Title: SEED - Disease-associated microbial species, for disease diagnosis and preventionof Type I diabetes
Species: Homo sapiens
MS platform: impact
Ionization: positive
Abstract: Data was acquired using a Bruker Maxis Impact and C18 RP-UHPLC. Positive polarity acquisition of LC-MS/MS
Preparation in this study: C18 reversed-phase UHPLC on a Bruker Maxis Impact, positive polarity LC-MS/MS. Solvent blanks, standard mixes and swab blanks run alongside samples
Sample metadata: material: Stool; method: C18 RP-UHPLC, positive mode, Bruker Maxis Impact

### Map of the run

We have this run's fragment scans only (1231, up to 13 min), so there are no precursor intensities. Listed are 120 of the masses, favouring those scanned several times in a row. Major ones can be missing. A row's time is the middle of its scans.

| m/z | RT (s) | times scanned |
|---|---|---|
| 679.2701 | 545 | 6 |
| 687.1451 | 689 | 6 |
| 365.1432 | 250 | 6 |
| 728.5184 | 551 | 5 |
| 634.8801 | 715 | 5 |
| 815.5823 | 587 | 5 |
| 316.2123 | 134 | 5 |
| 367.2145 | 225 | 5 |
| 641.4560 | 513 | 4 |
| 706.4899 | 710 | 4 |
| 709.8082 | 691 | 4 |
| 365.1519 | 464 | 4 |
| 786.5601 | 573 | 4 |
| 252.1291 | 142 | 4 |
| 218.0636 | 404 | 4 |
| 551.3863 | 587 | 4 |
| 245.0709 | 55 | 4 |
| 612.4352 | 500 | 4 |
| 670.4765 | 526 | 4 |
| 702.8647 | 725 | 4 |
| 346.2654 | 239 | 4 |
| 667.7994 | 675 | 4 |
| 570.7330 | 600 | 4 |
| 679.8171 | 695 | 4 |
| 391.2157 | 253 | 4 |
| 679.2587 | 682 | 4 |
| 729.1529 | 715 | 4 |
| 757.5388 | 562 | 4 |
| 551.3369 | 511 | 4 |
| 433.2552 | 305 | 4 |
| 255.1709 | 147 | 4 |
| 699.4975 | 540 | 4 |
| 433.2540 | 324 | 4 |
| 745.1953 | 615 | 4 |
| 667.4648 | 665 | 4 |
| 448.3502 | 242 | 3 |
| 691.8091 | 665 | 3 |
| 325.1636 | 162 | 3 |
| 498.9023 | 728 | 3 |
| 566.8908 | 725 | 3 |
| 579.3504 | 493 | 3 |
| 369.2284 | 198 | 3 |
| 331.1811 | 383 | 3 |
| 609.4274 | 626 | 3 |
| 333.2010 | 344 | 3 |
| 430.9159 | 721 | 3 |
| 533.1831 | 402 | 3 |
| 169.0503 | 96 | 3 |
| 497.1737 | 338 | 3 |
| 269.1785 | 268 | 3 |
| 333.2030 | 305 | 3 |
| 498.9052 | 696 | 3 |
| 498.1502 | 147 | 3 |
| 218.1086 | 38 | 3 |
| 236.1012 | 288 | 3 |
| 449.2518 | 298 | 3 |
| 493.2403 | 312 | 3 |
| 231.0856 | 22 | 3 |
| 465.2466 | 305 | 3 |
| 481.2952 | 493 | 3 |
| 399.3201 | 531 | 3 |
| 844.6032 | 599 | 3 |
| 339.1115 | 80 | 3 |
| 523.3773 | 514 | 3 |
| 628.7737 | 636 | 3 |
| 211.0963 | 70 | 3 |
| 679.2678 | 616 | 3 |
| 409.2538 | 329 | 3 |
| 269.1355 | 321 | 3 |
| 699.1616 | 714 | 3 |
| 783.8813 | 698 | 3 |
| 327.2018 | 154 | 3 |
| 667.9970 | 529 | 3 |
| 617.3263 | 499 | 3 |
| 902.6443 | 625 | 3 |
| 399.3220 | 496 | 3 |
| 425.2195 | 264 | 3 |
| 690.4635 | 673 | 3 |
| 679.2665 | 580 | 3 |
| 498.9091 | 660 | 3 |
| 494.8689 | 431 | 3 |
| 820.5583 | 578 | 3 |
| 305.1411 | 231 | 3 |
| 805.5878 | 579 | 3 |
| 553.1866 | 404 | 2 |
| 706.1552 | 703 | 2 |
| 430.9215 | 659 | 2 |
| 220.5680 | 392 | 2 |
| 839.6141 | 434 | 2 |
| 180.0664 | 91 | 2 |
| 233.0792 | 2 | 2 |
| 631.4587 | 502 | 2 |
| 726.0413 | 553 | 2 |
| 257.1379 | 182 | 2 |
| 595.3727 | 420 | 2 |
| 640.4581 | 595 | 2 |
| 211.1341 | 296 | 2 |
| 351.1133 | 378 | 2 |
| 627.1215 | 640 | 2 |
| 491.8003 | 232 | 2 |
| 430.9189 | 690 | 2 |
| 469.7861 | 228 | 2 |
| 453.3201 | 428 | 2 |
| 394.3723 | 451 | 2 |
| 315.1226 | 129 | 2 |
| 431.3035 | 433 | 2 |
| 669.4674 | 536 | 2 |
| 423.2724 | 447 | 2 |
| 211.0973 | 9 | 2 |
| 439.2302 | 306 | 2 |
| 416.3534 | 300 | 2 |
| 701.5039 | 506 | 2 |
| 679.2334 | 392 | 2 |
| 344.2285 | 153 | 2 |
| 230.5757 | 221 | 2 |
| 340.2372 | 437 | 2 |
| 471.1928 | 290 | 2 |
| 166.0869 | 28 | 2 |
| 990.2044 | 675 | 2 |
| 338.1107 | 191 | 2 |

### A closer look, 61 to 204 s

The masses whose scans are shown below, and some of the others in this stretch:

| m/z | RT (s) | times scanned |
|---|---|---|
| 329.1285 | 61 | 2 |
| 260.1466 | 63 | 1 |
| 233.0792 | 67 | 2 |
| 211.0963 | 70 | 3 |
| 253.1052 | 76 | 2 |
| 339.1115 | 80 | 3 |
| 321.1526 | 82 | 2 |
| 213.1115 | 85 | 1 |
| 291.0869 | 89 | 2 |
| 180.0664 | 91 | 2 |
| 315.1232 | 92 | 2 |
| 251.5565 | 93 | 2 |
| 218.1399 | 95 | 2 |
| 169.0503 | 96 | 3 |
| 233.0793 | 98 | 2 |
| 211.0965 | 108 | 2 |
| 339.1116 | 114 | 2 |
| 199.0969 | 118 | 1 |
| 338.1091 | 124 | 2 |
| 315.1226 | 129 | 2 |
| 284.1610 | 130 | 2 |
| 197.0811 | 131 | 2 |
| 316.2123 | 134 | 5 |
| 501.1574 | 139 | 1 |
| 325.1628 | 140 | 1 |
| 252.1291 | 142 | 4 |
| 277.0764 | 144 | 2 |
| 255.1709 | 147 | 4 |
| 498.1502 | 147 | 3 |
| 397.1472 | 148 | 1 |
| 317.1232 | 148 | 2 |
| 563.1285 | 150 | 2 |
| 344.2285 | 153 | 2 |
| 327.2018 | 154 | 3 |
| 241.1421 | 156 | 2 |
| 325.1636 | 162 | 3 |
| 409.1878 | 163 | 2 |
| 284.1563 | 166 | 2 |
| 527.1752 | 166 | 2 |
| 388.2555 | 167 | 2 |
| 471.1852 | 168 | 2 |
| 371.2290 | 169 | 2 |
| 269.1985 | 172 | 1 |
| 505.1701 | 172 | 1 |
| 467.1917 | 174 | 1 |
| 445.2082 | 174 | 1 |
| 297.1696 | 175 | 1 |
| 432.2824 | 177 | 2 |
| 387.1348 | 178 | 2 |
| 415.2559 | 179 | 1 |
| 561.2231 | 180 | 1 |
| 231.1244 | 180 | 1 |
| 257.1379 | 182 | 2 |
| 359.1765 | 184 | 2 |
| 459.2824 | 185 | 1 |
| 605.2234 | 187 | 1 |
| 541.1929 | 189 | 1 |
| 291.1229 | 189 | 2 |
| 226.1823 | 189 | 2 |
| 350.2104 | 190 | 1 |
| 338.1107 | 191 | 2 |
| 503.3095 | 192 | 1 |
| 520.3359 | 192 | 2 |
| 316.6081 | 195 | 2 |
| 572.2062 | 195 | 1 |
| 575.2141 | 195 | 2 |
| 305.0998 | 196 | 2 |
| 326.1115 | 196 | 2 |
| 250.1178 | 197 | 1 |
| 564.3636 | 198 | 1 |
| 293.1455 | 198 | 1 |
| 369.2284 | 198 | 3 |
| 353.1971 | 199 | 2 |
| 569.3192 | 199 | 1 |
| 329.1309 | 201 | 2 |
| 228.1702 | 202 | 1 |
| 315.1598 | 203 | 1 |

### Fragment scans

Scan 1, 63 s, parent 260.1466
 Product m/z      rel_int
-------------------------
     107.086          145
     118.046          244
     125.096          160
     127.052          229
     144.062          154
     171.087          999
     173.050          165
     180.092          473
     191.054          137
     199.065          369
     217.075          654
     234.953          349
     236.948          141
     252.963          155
Small ions: 107.086 C8H11+.

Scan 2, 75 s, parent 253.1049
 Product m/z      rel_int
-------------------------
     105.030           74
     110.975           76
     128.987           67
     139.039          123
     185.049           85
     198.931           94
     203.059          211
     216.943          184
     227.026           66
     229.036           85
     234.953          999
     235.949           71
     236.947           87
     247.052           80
Best ion formula, uncertain: C11H18NaO5+. This spectrum alone may not be enough to confirm it. Much of the strong signal is not assigned to this ion.

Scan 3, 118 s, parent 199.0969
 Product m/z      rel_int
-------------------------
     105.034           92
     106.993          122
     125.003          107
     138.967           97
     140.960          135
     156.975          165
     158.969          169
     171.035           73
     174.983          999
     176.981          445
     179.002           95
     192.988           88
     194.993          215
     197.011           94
Best ion formula, uncertain: C10H15O4+. This spectrum alone may not be enough to confirm it. Much of the strong signal is not assigned to this ion.

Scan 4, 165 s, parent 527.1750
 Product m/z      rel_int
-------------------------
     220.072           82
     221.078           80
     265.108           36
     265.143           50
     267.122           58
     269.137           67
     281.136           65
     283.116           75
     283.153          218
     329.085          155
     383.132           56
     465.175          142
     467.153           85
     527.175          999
Ion C22H32NaO13+, likely [M+Na]+ of C22H32O13; structure open.
Ranked candidates for C22H32O13 [M+Na]+: COc1cc(CC(O)CO)ccc1OC1OC(COC(=O)CC(C)(O)CC(=O)O)C(O)C(O)C1O (in silico) 0.10 | other 0.90
Annotated peaks: 527.175 C22H32NaO13+ (precursor) | 467.153 C20H28NaO11+ (C2H4O2 lost) | 465.175 C21H30NaO10+ (CH2O3 lost) | 265.108 C14H17O5+ | 221.078 C10H14NaO4+

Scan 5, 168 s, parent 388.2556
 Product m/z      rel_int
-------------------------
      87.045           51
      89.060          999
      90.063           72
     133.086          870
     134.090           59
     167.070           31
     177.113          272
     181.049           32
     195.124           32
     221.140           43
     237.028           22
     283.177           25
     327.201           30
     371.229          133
[M+NH4]+ of C16H34O9, probably Octaethylene glycol, OCCOCCOCCOCCOCCOCCOCCOCCO. Likely class: Organooxygen compounds.
Ranked candidates for C16H34O9 [M+NH4]+: Octaethylene glycol, OCCOCCOCCOCCOCCOCCOCCOCCO 0.88 | other 0.12
Annotated peaks: 371.229 C16H35O9+ (NH3 lost) | 177.113 C8H17O4+ (*CCOCCOCCOCCO) | 133.086 C6H13O3+ (*CCOCCOCCO) | 89.060 C4H9O2+ (*CCOCCO) | 87.045 C4H7O2+

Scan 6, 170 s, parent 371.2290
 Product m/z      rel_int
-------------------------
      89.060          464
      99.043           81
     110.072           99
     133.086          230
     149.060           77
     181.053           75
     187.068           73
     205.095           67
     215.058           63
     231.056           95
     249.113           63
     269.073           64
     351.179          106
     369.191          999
Comes out with scan 5, and together they fit one molecule, C16H34O9, as [M+NH4]+ there and [M+H]+ here. That would make the ion C16H35O9+.

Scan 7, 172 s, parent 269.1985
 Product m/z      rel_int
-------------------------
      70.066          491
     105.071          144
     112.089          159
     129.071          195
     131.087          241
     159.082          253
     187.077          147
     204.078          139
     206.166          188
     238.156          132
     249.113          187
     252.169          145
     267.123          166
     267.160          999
Neutral losses: CH5N to 238.156. Small ions: 70.066 C4H8N+. Often a marker: 70.066 (proline immonium); isomers are possible.

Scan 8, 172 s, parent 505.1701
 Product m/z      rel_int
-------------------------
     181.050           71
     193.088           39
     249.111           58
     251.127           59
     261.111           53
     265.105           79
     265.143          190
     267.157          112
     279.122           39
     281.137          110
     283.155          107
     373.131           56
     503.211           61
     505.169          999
Formula candidates: C18H34O14P+ 0.08. Neutral losses: C5H8O4 to 373.131.

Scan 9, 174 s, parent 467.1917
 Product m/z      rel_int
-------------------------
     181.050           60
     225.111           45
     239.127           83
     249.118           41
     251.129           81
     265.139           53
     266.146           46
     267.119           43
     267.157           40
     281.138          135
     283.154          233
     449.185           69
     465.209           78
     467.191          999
Likely dihydrophaseic acid 4-O-glucoside, CC(C=CC1(O)C2(C)COC1(C)CC(OC1OC(CO)C(O)C(O)C1O)C2)=CC(=O)O or a close isomer (C21H32O10, [M+Na]+). Likely class: Prenol lipids. This ion alone may not settle the call.
Annotated peaks: 467.191 C21H32NaO10+ (precursor) | 267.119 C12H20NaO5+ | 265.139 C13H22NaO4+ | 251.129 C14H19O4+ | 181.050 C9H9O4+

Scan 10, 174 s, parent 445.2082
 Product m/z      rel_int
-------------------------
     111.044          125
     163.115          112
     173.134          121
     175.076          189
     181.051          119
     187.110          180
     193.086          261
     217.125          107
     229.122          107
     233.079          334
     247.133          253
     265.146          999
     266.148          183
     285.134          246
Comes out with scan 9, and the two masses fit one molecule, C21H32O10, as [M+Na]+ there and [M+H]+ here. Likely dihydrophaseic acid 4-O-glucoside, CC(C=CC1(O)C2(C)COC1(C)CC(OC1OC(CO)C(O)C(O)C1O)C2)=CC(=O)O or a close isomer (C21H32O10, [M+H]+). Likely class: Prenol lipids.
Annotated peaks: 285.134 C14H21O6+ | 265.146 C15H21O4+ | 247.133 C15H19O3+ | 233.079 C13H13O4+ | 229.122 C15H17O2+ | 217.125 C14H17O2+ | 193.086 C11H13O3+ | 187.110 C13H15O+ | 181.051 C9H9O4+ | 175.076 C11H11O2+ | 173.134 C13H17+ | 111.044 C6H7O2+

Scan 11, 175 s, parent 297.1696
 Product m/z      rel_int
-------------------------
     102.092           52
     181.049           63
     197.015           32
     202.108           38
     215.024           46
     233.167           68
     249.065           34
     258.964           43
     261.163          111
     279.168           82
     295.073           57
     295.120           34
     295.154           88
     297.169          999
No confident match or formula.

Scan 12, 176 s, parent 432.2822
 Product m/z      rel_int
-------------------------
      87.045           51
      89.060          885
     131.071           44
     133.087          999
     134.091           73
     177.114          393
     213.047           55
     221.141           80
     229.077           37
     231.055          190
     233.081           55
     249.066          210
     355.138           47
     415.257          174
[M+NH4]+ of C18H38O10, probably Nonaethylene glycol, OCCOCCOCCOCCOCCOCCOCCOCCOCCO. Likely class: Organooxygen compounds.
Ranked candidates for C18H38O10 [M+NH4]+: Nonaethylene glycol, OCCOCCOCCOCCOCCOCCOCCOCCOCCO 0.86 | other 0.14
Annotated peaks: 415.257 C18H39O10+ (NH3 lost) | 177.114 C8H17O4+ (*CCOCCOCCOCCO) | 133.087 C6H13O3+ (*CCOCCOCCO) | 131.071 C6H11O3+ | 89.060 C4H9O2+ (*CCOCCO) | 87.045 C4H7O2+

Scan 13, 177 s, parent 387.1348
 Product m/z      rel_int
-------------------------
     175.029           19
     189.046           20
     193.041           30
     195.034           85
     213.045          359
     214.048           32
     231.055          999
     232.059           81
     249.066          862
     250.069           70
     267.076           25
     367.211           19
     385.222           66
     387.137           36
Formula candidates: C20H20FN2O5+ 0.09.

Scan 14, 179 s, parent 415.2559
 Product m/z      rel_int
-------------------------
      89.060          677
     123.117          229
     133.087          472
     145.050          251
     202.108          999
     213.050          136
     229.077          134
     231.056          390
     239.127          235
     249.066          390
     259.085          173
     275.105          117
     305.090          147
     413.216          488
Comes out with scan 12, and the two masses fit one molecule, C18H38O10, as [M+NH4]+ there and [M+H]+ here. The ion is then C18H39O10+.

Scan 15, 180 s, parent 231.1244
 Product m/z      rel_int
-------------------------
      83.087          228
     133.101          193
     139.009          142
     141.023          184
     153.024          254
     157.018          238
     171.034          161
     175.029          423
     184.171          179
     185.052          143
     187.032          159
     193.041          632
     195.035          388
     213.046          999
Best ion formula, uncertain: C11H19O5+. This scan alone may not settle the call. Much of the strong signal is not assigned to this ion.

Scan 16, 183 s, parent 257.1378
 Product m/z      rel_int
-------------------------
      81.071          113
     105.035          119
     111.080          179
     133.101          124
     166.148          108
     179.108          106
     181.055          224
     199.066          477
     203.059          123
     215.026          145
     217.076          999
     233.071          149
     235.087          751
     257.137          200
Neutral losses: C6H10O4 to 111.080. Small ions: 81.071 C6H9+.

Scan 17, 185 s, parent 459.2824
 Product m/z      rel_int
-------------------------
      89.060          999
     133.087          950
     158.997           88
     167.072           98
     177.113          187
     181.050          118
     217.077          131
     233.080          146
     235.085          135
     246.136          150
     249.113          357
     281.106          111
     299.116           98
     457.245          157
[M+H]+ of C20H42O11, probably decaethylene glycol, OCCOCCOCCOCCOCCOCCOCCOCCOCCOCCO.
Ranked candidates for C20H42O11 [M+H]+: decaethylene glycol, OCCOCCOCCOCCOCCOCCOCCOCCOCCOCCO 0.79 | other 0.21
Annotated peaks: 249.113 C14H17O4+ | 233.080 C13H13O4+ | 181.050 C9H9O4+ | 177.113 C8H17O4+ (*CCOCCOCCOCCO) | 167.072 C9H11O3+ | 133.087 C6H13O3+ (*CCOCCOCCO) | 89.060 C4H9O2+ (*CCOCCO)

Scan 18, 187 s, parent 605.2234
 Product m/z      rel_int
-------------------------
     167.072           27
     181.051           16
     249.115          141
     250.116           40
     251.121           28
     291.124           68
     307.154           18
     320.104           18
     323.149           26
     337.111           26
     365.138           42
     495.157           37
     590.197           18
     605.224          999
[M+Na]+ of C28H38O13; a weak lead is Lyoniresinol 9'-glucoside, COc1cc(C2c3c(cc(OC)c(O)c3OC)CC(CO)C2COC2OC(CO)C(O)C(O)C2O)cc(OC)c1O or something close to it. This scan alone may not settle the call.
Annotated peaks: 605.224 C28H38NaO13+ (precursor) | 365.138 C20H22NaO5+ | 249.115 C14H17O4+ | 181.051 C9H9O4+ | 167.072 C9H11O3+

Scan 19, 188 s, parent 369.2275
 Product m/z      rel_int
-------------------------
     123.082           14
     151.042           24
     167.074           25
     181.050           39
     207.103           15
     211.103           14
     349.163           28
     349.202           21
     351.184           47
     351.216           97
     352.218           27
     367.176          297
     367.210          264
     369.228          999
Ion C18H34NaO6+, likely [M+Na]+ of C18H34O6; structure open.

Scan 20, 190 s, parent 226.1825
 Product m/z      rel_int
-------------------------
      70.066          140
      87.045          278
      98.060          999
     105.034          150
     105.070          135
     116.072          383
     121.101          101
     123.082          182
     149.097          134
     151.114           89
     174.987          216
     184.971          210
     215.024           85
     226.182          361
Ion C13H24NO2+, likely [M+H]+ of C13H23NO2; structure open.
Annotated peaks: 226.182 C13H24NO2+ (precursor) | 149.097 C10H13O+ | 123.082 C8H11O+ | 121.101 C9H13+ | 116.072 C5H10NO2+ | 105.070 C8H9+ | 105.034 C7H5O+ | 98.060 C5H8NO+ | 87.045 C4H7O2+ | 70.066 C4H8N+

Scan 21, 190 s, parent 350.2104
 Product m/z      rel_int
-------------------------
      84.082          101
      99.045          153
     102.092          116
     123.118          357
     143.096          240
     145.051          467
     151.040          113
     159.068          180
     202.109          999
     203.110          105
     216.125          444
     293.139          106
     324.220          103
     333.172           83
Formula candidates: C16H33NO5P+ 0.34. Small ions: 123.118 C9H15+, 84.082 C5H10N+.

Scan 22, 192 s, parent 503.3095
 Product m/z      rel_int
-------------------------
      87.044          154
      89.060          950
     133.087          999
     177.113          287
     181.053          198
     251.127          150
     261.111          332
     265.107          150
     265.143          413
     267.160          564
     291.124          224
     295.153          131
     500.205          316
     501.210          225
[M+H]+ of C22H46O12, probably undecaethylene glycol, OCCOCCOCCOCCOCCOCCOCCOCCOCCOCCOCCO. Likely class: Organooxygen compounds. This scan alone may not settle the call.
Ranked candidates for C22H46O12 [M+H]+: undecaethylene glycol, OCCOCCOCCOCCOCCOCCOCCOCCOCCOCCOCCO 0.78 | other 0.22
Annotated peaks: 267.160 C15H23O4+ | 265.143 C15H21O4+ | 265.107 C14H17O5+ | 261.111 C15H17O4+ | 251.127 C14H19O4+ | 177.113 C8H17O4+ (*CCOCCOCCOCCO) | 133.087 C6H13O3+ (*CCOCCOCCO) | 89.060 C4H9O2+ (*CCOCCO) | 87.044 C4H7O2+

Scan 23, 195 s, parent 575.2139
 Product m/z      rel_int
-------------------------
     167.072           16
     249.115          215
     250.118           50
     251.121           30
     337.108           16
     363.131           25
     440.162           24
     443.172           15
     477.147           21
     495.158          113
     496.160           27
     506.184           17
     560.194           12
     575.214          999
Likely Lyoniside, COc1cc(C2c3c(cc(OC)c(O)c3OC)CC(CO)C2COC2OCC(O)C(O)C2O)cc(OC)c1O or a close isomer (C27H36O12, [M+Na]+).
Ranked candidates for C27H36O12 [M+Na]+: Lyoniside, COc1cc(C2c3c(cc(OC)c(O)c3OC)CC(CO)C2COC2OCC(O)C(O)C2O)cc(OC)c1O 0.25 | COc1cc(C2c3c(cc(OC)c(OC4OCC(O)C(O)C4O)c3OC)CC(CO)C2CO)cc(OC)c1O 0.05 | other 0.70
Annotated peaks: 575.214 C27H36NaO12+ (precursor) | 363.131 C15H23O10+ | 249.115 C14H17O4+ | 167.072 C9H11O3+

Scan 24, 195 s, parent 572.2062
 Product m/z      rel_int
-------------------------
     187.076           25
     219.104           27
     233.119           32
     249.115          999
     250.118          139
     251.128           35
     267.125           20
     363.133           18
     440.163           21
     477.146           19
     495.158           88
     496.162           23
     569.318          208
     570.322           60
Formula candidates: C36H30NO6+ 0.11.

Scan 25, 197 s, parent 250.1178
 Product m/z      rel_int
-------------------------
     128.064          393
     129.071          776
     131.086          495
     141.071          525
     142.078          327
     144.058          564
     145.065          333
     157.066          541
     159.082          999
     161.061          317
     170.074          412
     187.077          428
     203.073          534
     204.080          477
Formula candidates: C12H16N3O3+ 0.47.

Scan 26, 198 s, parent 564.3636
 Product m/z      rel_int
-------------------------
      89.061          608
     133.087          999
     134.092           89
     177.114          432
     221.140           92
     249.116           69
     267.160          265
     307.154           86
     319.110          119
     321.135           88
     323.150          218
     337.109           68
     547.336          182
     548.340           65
C24H50O13, [M+NH4]+: dodecaethylene glycol or an isomer (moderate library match). OCCOCCOCCOCCOCCOCCOCCOCCOCCOCCOCCOCCO. Belongs to Organic oxygen compounds / Organooxygen compounds.
Annotated peaks: 547.336 C24H51O13+ (NH3 lost) | 221.140 C10H21O5+ | 177.114 C8H17O4+ | 133.087 C6H13O3+ | 89.061 C4H9O2+

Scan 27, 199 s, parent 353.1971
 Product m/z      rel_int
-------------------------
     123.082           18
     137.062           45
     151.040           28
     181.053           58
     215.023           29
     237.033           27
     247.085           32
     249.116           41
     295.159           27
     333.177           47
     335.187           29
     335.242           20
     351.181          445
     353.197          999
Formula candidates: C16H33O6S+ 0.30.

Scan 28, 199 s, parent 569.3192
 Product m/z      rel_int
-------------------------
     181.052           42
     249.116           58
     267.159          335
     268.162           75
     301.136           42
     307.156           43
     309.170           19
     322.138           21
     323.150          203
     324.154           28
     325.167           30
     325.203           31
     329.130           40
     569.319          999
Elutes with scan 26, and the two masses fit one molecule, C24H50O13, as [M+NH4]+ there and [M+Na]+ here. [M+Na]+ of C24H50O13; best candidate, uncertain: dodecaethylene glycol, OCCOCCOCCOCCOCCOCCOCCOCCOCCOCCOCCOCCO. This ion alone may not settle the call.
Annotated peaks: 569.319 C24H50NaO13+ (precursor) | 307.156 C17H23O5+ | 181.052 C9H9O4+

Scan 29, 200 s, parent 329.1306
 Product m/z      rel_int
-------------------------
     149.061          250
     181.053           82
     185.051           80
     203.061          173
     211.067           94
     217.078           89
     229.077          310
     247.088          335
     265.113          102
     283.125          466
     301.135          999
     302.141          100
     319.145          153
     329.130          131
Formula candidates: C18H18FN2O3+ 0.67. Top candidate: [M+H]+ of C18H17FN2O3. Under C18H18FN2O3+: fragments: 301.135 C17H18FN2O2+, 283.125 C17H16FN2O+, 265.113 C17H14FN2+, 211.067 C13H8FN2+, 203.061 C11H8FN2O+, 185.051 C11H6FN2+. Neutral losses: CO to 301.135, CH2O2 to 283.125, CH2O2 + H2O to 265.113.

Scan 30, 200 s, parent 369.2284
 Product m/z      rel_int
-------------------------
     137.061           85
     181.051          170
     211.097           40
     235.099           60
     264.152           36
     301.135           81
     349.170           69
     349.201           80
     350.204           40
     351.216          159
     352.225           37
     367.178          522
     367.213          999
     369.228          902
Best ion formula, uncertain: C18H34NaO6+.

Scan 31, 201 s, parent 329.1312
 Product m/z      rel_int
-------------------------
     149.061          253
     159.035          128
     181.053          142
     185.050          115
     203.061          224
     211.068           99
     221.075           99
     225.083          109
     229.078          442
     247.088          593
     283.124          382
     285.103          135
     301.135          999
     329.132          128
Formula candidates: C18H21N2O2S+ 0.50; C18H18FN2O3+ 0.37; C19H22O3P+ 0.12. Top candidate: [M+H]+ of C18H20N2O2S. Under C18H21N2O2S+: assigned product ions: 301.135 C17H21N2OS+, 285.103 C16H17N2OS+, 283.124 C17H19N2S+, 221.075 C11H13N2OS+, 149.061 C9H9O2+. Neutral losses: CO to 301.135, CH2O2 to 283.124.

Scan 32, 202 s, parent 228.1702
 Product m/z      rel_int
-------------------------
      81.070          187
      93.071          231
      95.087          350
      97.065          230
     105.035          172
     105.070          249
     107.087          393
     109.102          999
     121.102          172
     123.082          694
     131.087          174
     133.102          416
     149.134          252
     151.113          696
Ion C13H23O3+, likely [M+H]+ of C13H22O3; structure open. What was isolated is the M+1 isotope of that ion.

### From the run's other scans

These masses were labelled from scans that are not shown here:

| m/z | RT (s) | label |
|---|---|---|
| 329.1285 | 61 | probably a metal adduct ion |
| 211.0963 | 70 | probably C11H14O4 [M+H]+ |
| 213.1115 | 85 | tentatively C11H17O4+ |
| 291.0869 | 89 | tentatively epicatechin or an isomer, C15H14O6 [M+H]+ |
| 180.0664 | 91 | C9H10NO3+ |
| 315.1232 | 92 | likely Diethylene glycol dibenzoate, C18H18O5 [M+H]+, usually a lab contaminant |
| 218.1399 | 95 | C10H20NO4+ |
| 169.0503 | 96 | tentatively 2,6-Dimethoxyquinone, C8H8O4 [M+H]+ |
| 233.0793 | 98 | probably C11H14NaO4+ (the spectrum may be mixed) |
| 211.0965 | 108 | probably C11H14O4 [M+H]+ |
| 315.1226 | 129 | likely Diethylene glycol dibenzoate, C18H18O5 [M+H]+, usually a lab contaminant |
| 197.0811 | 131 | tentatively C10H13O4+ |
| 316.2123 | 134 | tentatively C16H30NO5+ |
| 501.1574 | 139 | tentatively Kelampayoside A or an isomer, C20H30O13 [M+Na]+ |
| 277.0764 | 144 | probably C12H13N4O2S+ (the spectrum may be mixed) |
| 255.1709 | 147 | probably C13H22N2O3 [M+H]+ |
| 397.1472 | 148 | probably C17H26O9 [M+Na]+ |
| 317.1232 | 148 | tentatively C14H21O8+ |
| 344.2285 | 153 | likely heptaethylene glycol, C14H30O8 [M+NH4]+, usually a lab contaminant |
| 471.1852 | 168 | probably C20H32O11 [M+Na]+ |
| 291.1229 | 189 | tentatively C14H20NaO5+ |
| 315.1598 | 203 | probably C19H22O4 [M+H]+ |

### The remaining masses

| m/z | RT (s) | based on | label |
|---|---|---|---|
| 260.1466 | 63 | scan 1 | unlabelled |
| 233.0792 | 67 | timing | probably [M+Na]+ of the molecule that gives 211.0963 (C11H14O4) |
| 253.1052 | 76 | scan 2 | tentatively C11H18NaO5+ (the spectrum may be mixed) |
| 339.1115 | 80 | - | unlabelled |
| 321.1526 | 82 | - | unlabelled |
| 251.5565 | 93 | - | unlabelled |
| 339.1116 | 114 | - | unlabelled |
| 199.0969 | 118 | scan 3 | tentatively C10H15O4+ (the spectrum may be mixed) |
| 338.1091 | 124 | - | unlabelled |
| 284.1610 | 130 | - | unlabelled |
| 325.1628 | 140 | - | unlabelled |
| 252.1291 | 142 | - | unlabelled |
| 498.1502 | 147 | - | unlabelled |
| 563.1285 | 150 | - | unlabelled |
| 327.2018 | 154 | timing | probably [M+H]+ of the molecule that gives 344.2285 (likely heptaethylene glycol), usually a lab contaminant |
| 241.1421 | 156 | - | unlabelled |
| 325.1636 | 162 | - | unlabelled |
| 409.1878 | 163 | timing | probably [M+K]+ of the molecule that gives 388.2555 (likely Octaethylene glycol), usually a lab contaminant |
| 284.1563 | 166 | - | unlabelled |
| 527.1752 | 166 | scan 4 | probably C22H32O13 [M+Na]+ |
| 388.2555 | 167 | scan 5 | likely Octaethylene glycol, C16H34O9 [M+NH4]+, usually a lab contaminant |
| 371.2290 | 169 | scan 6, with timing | probably [M+H]+ of the molecule that gives 388.2555 (likely Octaethylene glycol), usually a lab contaminant |
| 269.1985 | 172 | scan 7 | unlabelled |
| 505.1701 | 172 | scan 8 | unlabelled |
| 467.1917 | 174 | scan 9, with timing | probably [M+Na]+ of the molecule that gives 445.2082 (likely dihydrophaseic acid 4-O-glucoside or an isomer) |
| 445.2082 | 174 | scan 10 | likely dihydrophaseic acid 4-O-glucoside or an isomer, C21H32O10 [M+H]+ |
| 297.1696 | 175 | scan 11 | unlabelled |
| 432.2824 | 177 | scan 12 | likely Nonaethylene glycol, C18H38O10 [M+NH4]+, usually a lab contaminant |
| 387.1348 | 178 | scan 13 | unlabelled |
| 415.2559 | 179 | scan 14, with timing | probably [M+H]+ of the molecule that gives 432.2824 (likely Nonaethylene glycol), usually a lab contaminant |
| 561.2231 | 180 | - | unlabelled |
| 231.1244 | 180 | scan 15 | tentatively C11H19O5+ (the spectrum may be mixed) |
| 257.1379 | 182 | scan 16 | unlabelled |
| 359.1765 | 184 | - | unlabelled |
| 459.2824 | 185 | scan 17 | likely decaethylene glycol, C20H42O11 [M+H]+, usually a lab contaminant |
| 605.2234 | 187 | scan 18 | tentatively Lyoniresinol 9'-glucoside or an isomer, C28H38O13 [M+Na]+ |
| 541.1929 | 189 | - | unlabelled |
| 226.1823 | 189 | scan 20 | probably C13H23NO2 [M+H]+ |
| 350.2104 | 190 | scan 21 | unlabelled |
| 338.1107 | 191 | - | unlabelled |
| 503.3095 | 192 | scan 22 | likely undecaethylene glycol, C22H46O12 [M+H]+, usually a lab contaminant |
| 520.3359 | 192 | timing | probably [M+NH4]+ of the molecule that gives 503.3095 (likely undecaethylene glycol), usually a lab contaminant |
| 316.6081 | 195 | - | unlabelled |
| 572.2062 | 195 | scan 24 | unlabelled |
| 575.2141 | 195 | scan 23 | likely Lyoniside or an isomer, C27H36O12 [M+Na]+ |
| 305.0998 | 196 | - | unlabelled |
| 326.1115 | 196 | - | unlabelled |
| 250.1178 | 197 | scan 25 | unlabelled |
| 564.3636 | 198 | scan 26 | tentatively dodecaethylene glycol or an isomer, C24H50O13 [M+NH4]+, usually a lab contaminant |
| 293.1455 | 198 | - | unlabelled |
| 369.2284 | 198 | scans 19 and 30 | probably C18H34O6 [M+Na]+ |
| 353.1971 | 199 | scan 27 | unlabelled |
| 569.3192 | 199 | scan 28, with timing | probably [M+Na]+ of the molecule that gives 564.3636 (tentatively dodecaethylene glycol or an isomer), usually a lab contaminant |
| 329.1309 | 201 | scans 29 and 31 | unlabelled |
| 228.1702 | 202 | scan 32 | perhaps an isotope peak of C13H23O3+ |

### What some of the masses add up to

- At 70 s, 2 masses probably come from one molecule, C11H14O4: 211.0963 [M+H]+ and 233.0792 [M+Na]+.
- At 153 s, 2 masses probably come from one molecule, likely heptaethylene glycol (C14H30O8), usually a lab contaminant: 344.2285 [M+NH4]+ and 327.2018 [M+H]+.
- At 167 s, 3 masses probably come from one molecule, likely Octaethylene glycol (C16H34O9), usually a lab contaminant: 388.2555 [M+NH4]+, 371.2290 [M+H]+ and 409.1878 [M+K]+.
- At 174 s, 2 masses probably come from one molecule, likely dihydrophaseic acid 4-O-glucoside or an isomer (C21H32O10): 445.2082 [M+H]+ and 467.1917 [M+Na]+.
- At 177 s, 2 masses probably come from one molecule, likely Nonaethylene glycol (C18H38O10), usually a lab contaminant: 432.2824 [M+NH4]+ and 415.2559 [M+H]+.
- At 192 s, 2 masses probably come from one molecule, likely undecaethylene glycol (C22H46O12), usually a lab contaminant: 503.3095 [M+H]+ and 520.3359 [M+NH4]+.
- At 198 s, 2 masses probably come from one molecule, tentatively dodecaethylene glycol or an isomer (C24H50O13), usually a lab contaminant: 564.3636 [M+NH4]+ and 569.3192 [M+Na]+.